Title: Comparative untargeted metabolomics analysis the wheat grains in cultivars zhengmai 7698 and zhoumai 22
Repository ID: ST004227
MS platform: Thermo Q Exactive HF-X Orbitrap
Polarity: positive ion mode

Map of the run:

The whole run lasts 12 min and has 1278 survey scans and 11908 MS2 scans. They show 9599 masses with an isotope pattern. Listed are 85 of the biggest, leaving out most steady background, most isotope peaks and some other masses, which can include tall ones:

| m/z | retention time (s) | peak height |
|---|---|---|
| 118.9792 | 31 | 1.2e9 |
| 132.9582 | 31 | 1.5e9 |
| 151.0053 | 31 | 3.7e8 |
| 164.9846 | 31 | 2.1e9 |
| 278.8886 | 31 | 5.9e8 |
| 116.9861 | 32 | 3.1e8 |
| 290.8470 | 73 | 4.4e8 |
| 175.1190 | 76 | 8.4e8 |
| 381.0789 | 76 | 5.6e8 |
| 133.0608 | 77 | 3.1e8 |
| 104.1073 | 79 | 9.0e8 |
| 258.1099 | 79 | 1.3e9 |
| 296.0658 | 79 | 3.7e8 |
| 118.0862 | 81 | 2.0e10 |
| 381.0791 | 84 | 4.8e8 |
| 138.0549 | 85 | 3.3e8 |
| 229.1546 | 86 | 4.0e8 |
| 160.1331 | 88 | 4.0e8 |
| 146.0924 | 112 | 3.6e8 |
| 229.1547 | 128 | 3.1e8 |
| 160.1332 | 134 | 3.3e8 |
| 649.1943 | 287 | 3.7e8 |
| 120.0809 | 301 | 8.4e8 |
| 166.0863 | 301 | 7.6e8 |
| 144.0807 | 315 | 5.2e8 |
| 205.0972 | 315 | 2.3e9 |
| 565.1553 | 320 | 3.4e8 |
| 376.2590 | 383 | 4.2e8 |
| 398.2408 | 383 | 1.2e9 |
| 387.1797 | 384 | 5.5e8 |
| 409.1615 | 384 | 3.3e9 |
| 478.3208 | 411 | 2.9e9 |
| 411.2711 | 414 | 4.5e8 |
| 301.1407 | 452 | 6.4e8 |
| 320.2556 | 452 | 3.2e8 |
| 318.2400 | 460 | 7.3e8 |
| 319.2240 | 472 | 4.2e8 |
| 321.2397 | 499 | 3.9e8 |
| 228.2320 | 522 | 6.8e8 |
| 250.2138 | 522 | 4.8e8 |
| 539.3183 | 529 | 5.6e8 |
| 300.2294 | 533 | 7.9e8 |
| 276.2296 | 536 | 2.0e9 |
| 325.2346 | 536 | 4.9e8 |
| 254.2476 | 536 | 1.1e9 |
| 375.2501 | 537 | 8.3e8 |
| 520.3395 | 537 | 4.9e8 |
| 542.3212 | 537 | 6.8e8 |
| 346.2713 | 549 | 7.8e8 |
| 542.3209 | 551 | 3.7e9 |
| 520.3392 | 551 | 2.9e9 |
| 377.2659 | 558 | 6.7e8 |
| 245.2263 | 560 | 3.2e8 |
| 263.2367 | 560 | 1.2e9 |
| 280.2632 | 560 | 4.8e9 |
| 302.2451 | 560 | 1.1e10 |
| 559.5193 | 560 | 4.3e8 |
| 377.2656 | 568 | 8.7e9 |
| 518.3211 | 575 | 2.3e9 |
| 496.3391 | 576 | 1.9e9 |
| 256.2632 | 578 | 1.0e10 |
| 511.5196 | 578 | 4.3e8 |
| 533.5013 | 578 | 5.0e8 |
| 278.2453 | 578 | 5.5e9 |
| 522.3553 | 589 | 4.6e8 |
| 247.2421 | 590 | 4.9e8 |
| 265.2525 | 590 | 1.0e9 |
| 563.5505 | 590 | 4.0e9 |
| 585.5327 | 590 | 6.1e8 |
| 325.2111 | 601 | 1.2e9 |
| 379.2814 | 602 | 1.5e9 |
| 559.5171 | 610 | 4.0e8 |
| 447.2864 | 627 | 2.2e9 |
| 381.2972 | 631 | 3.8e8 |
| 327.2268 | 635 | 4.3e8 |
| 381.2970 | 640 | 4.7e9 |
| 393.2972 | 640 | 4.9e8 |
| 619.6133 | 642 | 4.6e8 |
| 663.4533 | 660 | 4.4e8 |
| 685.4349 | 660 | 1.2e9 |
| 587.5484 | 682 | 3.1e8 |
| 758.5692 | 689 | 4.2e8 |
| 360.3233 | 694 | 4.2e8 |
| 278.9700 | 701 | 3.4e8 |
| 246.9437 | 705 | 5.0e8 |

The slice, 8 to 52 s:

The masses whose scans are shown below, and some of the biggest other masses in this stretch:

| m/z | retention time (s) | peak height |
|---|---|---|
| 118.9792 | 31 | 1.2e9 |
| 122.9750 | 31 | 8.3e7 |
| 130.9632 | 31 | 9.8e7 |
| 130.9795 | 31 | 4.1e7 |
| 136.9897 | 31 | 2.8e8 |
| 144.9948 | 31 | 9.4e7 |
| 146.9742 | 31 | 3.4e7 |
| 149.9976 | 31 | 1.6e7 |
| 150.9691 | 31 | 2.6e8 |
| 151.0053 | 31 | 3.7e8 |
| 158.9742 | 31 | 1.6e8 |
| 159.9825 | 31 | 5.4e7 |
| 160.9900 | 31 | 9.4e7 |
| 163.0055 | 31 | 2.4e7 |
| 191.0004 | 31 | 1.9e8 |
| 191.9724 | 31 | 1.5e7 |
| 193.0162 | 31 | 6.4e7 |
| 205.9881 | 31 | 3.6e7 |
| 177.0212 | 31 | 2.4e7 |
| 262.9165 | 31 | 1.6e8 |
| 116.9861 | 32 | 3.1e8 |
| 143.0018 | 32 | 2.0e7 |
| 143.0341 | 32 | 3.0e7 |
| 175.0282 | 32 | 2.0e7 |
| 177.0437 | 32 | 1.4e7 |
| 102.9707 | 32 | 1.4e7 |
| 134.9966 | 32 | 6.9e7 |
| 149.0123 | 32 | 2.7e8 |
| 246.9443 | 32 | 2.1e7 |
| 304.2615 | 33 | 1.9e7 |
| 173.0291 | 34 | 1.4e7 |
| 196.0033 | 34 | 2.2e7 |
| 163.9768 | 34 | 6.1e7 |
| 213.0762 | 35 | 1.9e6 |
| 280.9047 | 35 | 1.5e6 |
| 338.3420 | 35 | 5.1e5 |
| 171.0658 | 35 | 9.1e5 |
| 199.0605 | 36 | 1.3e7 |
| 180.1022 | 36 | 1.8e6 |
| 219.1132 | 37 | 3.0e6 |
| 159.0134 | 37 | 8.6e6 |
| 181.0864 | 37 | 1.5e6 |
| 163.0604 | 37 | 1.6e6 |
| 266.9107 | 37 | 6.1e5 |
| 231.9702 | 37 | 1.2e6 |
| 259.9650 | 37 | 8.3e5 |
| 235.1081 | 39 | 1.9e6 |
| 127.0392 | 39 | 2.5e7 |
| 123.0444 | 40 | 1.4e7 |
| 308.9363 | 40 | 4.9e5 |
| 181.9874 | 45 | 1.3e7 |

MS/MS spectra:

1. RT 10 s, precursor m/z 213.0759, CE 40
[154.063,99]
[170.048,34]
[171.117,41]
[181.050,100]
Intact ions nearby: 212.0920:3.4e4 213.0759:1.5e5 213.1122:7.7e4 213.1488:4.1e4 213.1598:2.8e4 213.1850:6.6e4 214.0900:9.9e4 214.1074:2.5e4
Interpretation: Tentatively Methyl syringate, COC(=O)c1cc(OC)c(O)c(OC)c1 or a related isomer (C10H12O5, [M+H]+). Estimated probability 0.51. The spectrum may be mixed.
Peaks: m/z 154.063 C8H10O3+• | m/z 181.050 C9H9O4+ loss of CH4O
Structure candidates for C10H12O5 [M+H]+, most likely first: 0.41 Methyl syringate, COC(=O)c1cc(OC)c(O)c(OC)c1 | 0.05 3,4,5-Trimethoxybenzoic acid, COc1cc(C(=O)O)cc(OC)c1OC | 0.04 COC(=O)c1cc(O)c(OC)c(OC)c1 | 0.50 none of these

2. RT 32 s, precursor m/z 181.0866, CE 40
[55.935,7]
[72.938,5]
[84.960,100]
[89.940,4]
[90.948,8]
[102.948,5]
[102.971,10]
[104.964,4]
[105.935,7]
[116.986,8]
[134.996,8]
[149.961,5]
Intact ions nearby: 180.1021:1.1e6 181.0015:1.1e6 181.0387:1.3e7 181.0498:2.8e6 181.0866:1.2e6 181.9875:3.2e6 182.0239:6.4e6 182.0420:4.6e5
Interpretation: Best ion formula, uncertain: C10H13O3+. This ion alone may not settle the call. Much of the strong signal is not assigned to this ion. The spectrum may be mixed.

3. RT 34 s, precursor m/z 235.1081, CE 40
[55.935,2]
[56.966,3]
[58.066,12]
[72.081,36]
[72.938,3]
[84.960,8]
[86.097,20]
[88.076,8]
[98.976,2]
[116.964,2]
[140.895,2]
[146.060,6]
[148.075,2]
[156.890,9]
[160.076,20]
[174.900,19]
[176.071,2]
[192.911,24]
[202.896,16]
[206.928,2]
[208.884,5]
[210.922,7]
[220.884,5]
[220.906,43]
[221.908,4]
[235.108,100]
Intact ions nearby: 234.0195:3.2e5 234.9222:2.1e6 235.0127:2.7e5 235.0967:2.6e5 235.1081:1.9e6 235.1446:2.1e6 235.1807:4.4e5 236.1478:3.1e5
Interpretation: Ion formula C12H15N2O3+; adduct and structure open. This scan alone may not settle the call. The spectrum may be mixed.

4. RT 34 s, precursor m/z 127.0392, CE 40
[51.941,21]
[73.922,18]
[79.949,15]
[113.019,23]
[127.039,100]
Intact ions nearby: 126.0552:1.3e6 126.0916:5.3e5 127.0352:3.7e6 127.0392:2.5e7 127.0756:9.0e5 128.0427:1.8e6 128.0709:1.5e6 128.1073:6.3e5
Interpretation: Best ion formula, uncertain: C6H7O3+. May be an in-source fragment.

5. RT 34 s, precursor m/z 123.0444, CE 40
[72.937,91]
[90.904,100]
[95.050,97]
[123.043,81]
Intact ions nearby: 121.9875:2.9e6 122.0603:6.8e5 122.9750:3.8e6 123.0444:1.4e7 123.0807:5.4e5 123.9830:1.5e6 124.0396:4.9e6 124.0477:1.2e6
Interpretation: Ion formula C7H7O2+; adduct and structure open. May be an in-source fragment. Much of the strong signal is not assigned to this ion.

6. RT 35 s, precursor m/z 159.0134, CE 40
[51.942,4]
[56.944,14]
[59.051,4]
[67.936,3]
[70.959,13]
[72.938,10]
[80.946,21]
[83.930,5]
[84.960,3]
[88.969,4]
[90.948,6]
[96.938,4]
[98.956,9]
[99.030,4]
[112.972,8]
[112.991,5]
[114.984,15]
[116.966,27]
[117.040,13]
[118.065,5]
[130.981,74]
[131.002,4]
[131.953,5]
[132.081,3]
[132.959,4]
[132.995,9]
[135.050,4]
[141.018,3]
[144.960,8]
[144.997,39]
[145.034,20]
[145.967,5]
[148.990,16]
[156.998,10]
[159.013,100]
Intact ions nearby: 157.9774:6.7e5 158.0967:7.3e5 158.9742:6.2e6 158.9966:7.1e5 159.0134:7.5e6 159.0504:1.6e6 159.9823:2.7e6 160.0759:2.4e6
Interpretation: Likely inorganic or metal-containing ion. Estimated probability 0.80. The spectrum may be mixed.

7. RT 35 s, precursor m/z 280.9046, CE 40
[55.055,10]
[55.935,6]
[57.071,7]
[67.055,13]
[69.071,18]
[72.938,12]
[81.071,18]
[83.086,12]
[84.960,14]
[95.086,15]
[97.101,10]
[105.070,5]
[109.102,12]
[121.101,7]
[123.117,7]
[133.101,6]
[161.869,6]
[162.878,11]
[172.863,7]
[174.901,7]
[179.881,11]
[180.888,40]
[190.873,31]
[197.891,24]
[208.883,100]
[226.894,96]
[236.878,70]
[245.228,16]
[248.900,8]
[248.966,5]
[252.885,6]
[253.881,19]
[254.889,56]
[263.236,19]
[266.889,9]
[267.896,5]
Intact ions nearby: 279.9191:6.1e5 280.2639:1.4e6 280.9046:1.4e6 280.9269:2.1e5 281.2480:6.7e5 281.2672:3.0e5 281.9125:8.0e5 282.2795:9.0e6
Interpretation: Likely inorganic or metal-containing ion. Estimated probability 0.80. The spectrum may be mixed.

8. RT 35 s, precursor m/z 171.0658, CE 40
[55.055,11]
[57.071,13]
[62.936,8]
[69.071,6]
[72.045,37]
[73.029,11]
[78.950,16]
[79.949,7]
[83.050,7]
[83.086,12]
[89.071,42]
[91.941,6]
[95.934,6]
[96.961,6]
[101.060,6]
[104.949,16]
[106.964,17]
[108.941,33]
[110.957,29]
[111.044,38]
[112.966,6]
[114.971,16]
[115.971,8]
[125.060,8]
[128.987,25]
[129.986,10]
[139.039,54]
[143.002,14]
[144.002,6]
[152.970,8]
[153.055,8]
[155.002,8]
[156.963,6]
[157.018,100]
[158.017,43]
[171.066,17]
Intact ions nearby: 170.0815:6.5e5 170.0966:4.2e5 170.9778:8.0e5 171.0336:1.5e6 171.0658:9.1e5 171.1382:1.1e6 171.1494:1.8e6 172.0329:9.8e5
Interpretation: Ion formula C8H11O4+; adduct and structure open. This scan alone may not settle the call. Much of the strong signal is not assigned to this ion. The spectrum may be mixed.

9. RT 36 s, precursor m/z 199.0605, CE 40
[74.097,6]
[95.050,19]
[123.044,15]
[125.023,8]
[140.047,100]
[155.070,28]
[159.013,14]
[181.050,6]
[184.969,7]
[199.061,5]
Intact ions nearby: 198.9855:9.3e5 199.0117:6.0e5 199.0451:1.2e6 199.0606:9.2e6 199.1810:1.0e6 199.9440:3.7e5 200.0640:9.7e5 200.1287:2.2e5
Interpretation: C9H10O5, seen as [M+H]+. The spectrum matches Syringic acid, Oc1c(OC)cc(C(=O)O)cc1OC (MSI level 2). Stereochemistry is not determined. Class: Benzenoids > Benzene and substituted derivatives.
Peaks: m/z 95.050 C6H7O+ loss of C3H4O4 | m/z 123.044 C7H7O2+ loss of C2H4O3 | m/z 125.023 C6H5O3+ loss of C3H6O2 | m/z 140.047 C7H8O3+• | m/z 155.070 C8H11O3+ loss of CO2 | m/z 181.050 C9H9O4+ loss of H2O | m/z 199.061 precursor

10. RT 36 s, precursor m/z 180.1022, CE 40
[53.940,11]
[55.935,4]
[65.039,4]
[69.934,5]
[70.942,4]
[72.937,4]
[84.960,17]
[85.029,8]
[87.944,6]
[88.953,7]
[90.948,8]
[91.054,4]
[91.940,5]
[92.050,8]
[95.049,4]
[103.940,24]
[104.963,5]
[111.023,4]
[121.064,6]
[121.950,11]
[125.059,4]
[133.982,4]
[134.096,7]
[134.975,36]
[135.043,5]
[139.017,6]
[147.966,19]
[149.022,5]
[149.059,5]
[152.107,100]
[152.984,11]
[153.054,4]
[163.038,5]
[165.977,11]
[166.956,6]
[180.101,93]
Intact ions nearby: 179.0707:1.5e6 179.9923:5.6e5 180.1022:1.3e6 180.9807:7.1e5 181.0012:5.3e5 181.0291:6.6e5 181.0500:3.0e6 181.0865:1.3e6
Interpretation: fusaric acid, CCCCc1ccc(C(=O)O)nc1 or a close isomer (C10H13NO2, [M+H]+). The spectrum may be mixed.

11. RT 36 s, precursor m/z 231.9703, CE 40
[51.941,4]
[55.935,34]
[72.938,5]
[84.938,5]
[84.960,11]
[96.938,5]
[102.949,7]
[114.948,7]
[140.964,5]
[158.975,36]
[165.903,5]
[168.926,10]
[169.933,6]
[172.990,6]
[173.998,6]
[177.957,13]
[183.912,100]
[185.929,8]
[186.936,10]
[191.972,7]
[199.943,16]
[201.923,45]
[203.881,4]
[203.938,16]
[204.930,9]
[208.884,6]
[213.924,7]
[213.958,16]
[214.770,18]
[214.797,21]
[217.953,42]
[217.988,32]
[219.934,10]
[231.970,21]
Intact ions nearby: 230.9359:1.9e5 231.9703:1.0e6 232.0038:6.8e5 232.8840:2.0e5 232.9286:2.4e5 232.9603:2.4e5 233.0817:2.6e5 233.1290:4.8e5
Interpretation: Likely inorganic or metal-containing ion. Estimated probability 0.80.

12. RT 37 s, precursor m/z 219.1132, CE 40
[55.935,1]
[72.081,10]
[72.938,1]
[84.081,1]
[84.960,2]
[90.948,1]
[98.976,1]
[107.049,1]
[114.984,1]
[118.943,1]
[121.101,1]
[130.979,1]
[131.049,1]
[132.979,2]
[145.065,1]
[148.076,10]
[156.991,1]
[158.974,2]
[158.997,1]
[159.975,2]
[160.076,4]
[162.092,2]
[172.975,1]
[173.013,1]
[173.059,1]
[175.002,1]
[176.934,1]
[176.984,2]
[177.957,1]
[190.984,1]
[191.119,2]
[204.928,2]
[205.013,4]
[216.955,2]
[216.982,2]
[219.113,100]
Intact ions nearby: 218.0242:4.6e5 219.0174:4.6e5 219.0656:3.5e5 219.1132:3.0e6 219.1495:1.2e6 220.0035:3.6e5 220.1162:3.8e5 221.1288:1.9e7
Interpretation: Likely N-Formylcytisine, O=CN1CC2CC(C1)c1cccc(=O)n1C2 or a close isomer (C12H14N2O2, [M+H]+). Estimated probability 0.73. The spectrum may be mixed.
Peaks: m/z 72.081 C4H10N+ loss of C8H5NO2 | m/z 84.081 C5H10N+ loss of C7H5NO2 | m/z 107.049 C7H7O+ loss of C5H8N2O | m/z 121.101 C9H13+ loss of C3H2N2O2 | m/z 131.049 C9H7O+ loss of C3H8N2O | m/z 145.065 C10H9O+ loss of C2H6N2O | m/z 148.076 C9H10NO+ loss of C3H5NO | m/z 160.076 C10H10NO+ loss of C2H5NO | m/z 162.092 C10H12NO+ loss of C2H3NO | m/z 191.119 C11H15N2O+ loss of CO | m/z 219.113 precursor
Structure candidates for C12H14N2O2 [M+H]+, most likely first: 0.48 N-Formylcytisine, O=CN1CC2CC(C1)c1cccc(=O)n1C2 | 0.52 none of these

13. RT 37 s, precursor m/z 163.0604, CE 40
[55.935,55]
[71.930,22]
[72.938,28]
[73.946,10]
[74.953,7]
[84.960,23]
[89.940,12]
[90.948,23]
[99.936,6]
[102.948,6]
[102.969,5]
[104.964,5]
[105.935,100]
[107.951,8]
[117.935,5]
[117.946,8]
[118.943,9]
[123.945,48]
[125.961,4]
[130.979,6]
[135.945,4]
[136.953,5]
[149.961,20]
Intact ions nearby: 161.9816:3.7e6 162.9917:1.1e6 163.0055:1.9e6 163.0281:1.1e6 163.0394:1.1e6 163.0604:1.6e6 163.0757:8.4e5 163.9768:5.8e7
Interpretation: Likely inorganic or metal-containing ion. Estimated probability 0.80. The spectrum may be mixed.

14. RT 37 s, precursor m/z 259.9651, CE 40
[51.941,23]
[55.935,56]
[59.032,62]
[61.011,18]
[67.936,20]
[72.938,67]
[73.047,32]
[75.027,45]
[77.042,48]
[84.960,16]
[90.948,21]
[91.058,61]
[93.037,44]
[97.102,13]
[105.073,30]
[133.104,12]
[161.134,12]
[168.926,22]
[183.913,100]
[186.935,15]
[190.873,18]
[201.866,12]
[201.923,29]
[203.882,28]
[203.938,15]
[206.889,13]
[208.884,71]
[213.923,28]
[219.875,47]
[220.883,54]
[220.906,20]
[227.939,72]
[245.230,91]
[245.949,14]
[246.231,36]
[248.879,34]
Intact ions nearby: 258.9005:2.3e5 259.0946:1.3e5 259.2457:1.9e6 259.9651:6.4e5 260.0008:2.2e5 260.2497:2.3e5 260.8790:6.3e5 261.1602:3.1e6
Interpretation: Reads as iron adduct ion (FeC4H12O7S+). Estimated probability 0.86. The spectrum may be mixed.

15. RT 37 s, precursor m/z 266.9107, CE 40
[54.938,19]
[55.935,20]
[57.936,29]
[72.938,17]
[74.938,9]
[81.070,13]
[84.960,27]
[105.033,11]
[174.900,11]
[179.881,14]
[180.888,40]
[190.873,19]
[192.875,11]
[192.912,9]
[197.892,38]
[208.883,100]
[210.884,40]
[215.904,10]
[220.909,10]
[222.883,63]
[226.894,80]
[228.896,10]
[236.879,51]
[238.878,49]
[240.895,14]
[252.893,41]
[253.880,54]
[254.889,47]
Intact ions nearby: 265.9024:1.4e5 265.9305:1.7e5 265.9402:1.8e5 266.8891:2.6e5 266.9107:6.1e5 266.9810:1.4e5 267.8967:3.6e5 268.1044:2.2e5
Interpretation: Likely inorganic or metal-containing ion. Estimated probability 0.80. The spectrum may be mixed.

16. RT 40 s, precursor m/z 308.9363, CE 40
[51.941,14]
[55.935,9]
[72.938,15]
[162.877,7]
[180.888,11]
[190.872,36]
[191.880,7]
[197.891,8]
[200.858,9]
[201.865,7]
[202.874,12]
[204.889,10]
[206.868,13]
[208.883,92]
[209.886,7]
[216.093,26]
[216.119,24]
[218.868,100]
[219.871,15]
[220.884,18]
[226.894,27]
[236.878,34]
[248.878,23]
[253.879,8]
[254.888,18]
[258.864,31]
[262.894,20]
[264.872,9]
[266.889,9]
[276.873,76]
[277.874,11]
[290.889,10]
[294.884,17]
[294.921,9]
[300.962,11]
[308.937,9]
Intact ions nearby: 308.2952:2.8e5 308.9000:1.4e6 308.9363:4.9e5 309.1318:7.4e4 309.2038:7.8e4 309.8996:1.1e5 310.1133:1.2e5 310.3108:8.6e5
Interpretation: Likely inorganic or metal-containing ion. Estimated probability 0.80. The spectrum may be mixed.

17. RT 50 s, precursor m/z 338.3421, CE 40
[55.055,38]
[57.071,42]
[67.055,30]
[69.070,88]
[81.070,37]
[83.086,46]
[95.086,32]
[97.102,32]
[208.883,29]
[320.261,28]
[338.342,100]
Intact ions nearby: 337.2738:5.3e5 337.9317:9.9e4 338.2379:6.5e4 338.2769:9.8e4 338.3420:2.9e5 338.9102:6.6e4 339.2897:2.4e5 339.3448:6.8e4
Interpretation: Ion formula C22H44NO+; adduct and structure open. Estimated probability 1.00.
Peaks: m/z 55.055 C4H7+ | m/z 57.071 C4H9+ | m/z 67.055 C5H7+ | m/z 69.070 C5H9+ | m/z 81.070 C6H9+ | m/z 83.086 C6H11+ | m/z 95.086 C7H11+ | m/z 97.102 C7H13+ | m/z 338.342 precursor

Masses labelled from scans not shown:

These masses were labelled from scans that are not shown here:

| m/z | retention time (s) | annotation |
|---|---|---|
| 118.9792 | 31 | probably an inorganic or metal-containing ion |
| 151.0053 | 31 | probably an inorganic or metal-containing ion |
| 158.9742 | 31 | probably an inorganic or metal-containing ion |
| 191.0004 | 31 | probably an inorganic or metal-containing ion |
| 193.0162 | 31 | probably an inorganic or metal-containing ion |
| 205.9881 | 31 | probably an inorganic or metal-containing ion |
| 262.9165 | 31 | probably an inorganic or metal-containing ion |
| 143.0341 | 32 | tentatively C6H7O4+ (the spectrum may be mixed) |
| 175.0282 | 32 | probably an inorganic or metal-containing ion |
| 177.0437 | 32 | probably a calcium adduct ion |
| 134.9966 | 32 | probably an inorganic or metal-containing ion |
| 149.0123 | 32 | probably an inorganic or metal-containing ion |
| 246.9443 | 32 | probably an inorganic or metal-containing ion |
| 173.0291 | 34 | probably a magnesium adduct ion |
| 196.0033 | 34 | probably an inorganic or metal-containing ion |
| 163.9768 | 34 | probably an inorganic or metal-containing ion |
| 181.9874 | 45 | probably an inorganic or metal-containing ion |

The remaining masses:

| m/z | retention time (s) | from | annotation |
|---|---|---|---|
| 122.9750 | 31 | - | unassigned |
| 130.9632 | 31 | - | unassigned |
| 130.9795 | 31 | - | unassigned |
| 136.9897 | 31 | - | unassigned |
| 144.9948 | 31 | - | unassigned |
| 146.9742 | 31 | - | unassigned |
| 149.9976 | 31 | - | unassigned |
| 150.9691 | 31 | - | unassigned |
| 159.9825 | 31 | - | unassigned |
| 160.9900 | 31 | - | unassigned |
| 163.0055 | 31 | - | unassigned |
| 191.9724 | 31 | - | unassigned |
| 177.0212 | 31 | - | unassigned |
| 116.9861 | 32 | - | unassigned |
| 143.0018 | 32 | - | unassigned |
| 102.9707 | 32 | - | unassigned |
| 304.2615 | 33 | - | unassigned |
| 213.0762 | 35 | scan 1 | tentatively Methyl syringate or an isomer, C10H12O5 [M+H]+ (the spectrum may be mixed) |
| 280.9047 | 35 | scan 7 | probably an inorganic or metal-containing ion |
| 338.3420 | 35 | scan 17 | C22H44NO+ |
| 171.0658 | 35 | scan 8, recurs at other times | probably C8H11O4+ (the spectrum may be mixed) (perhaps background, or a peak's tail) |
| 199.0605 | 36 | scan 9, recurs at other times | putatively Syringic acid, C9H10O5 [M+H]+ (perhaps background, or a peak's tail) |
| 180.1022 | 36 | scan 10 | likely fusaric acid or an isomer, C10H13NO2 [M+H]+ (the spectrum may be mixed) |
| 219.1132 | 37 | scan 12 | likely N-Formylcytisine or an isomer, C12H14N2O2 [M+H]+ (the spectrum may be mixed) |
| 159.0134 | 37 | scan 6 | probably an inorganic or metal-containing ion |
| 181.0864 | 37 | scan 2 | tentatively C10H13O3+ (the spectrum may be mixed) |
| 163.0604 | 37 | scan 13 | probably an inorganic or metal-containing ion |
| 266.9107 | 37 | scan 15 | probably an inorganic or metal-containing ion |
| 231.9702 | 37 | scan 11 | probably an inorganic or metal-containing ion |
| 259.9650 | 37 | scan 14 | probably an iron adduct ion |
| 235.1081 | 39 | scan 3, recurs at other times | probably C12H15N2O3+ (the spectrum may be mixed) (perhaps background, or a peak's tail) |
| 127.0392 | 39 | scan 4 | tentatively C6H7O3+ |
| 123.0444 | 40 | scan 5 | probably C7H7O2+ (the spectrum may be mixed) |
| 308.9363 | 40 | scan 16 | probably an inorganic or metal-containing ion |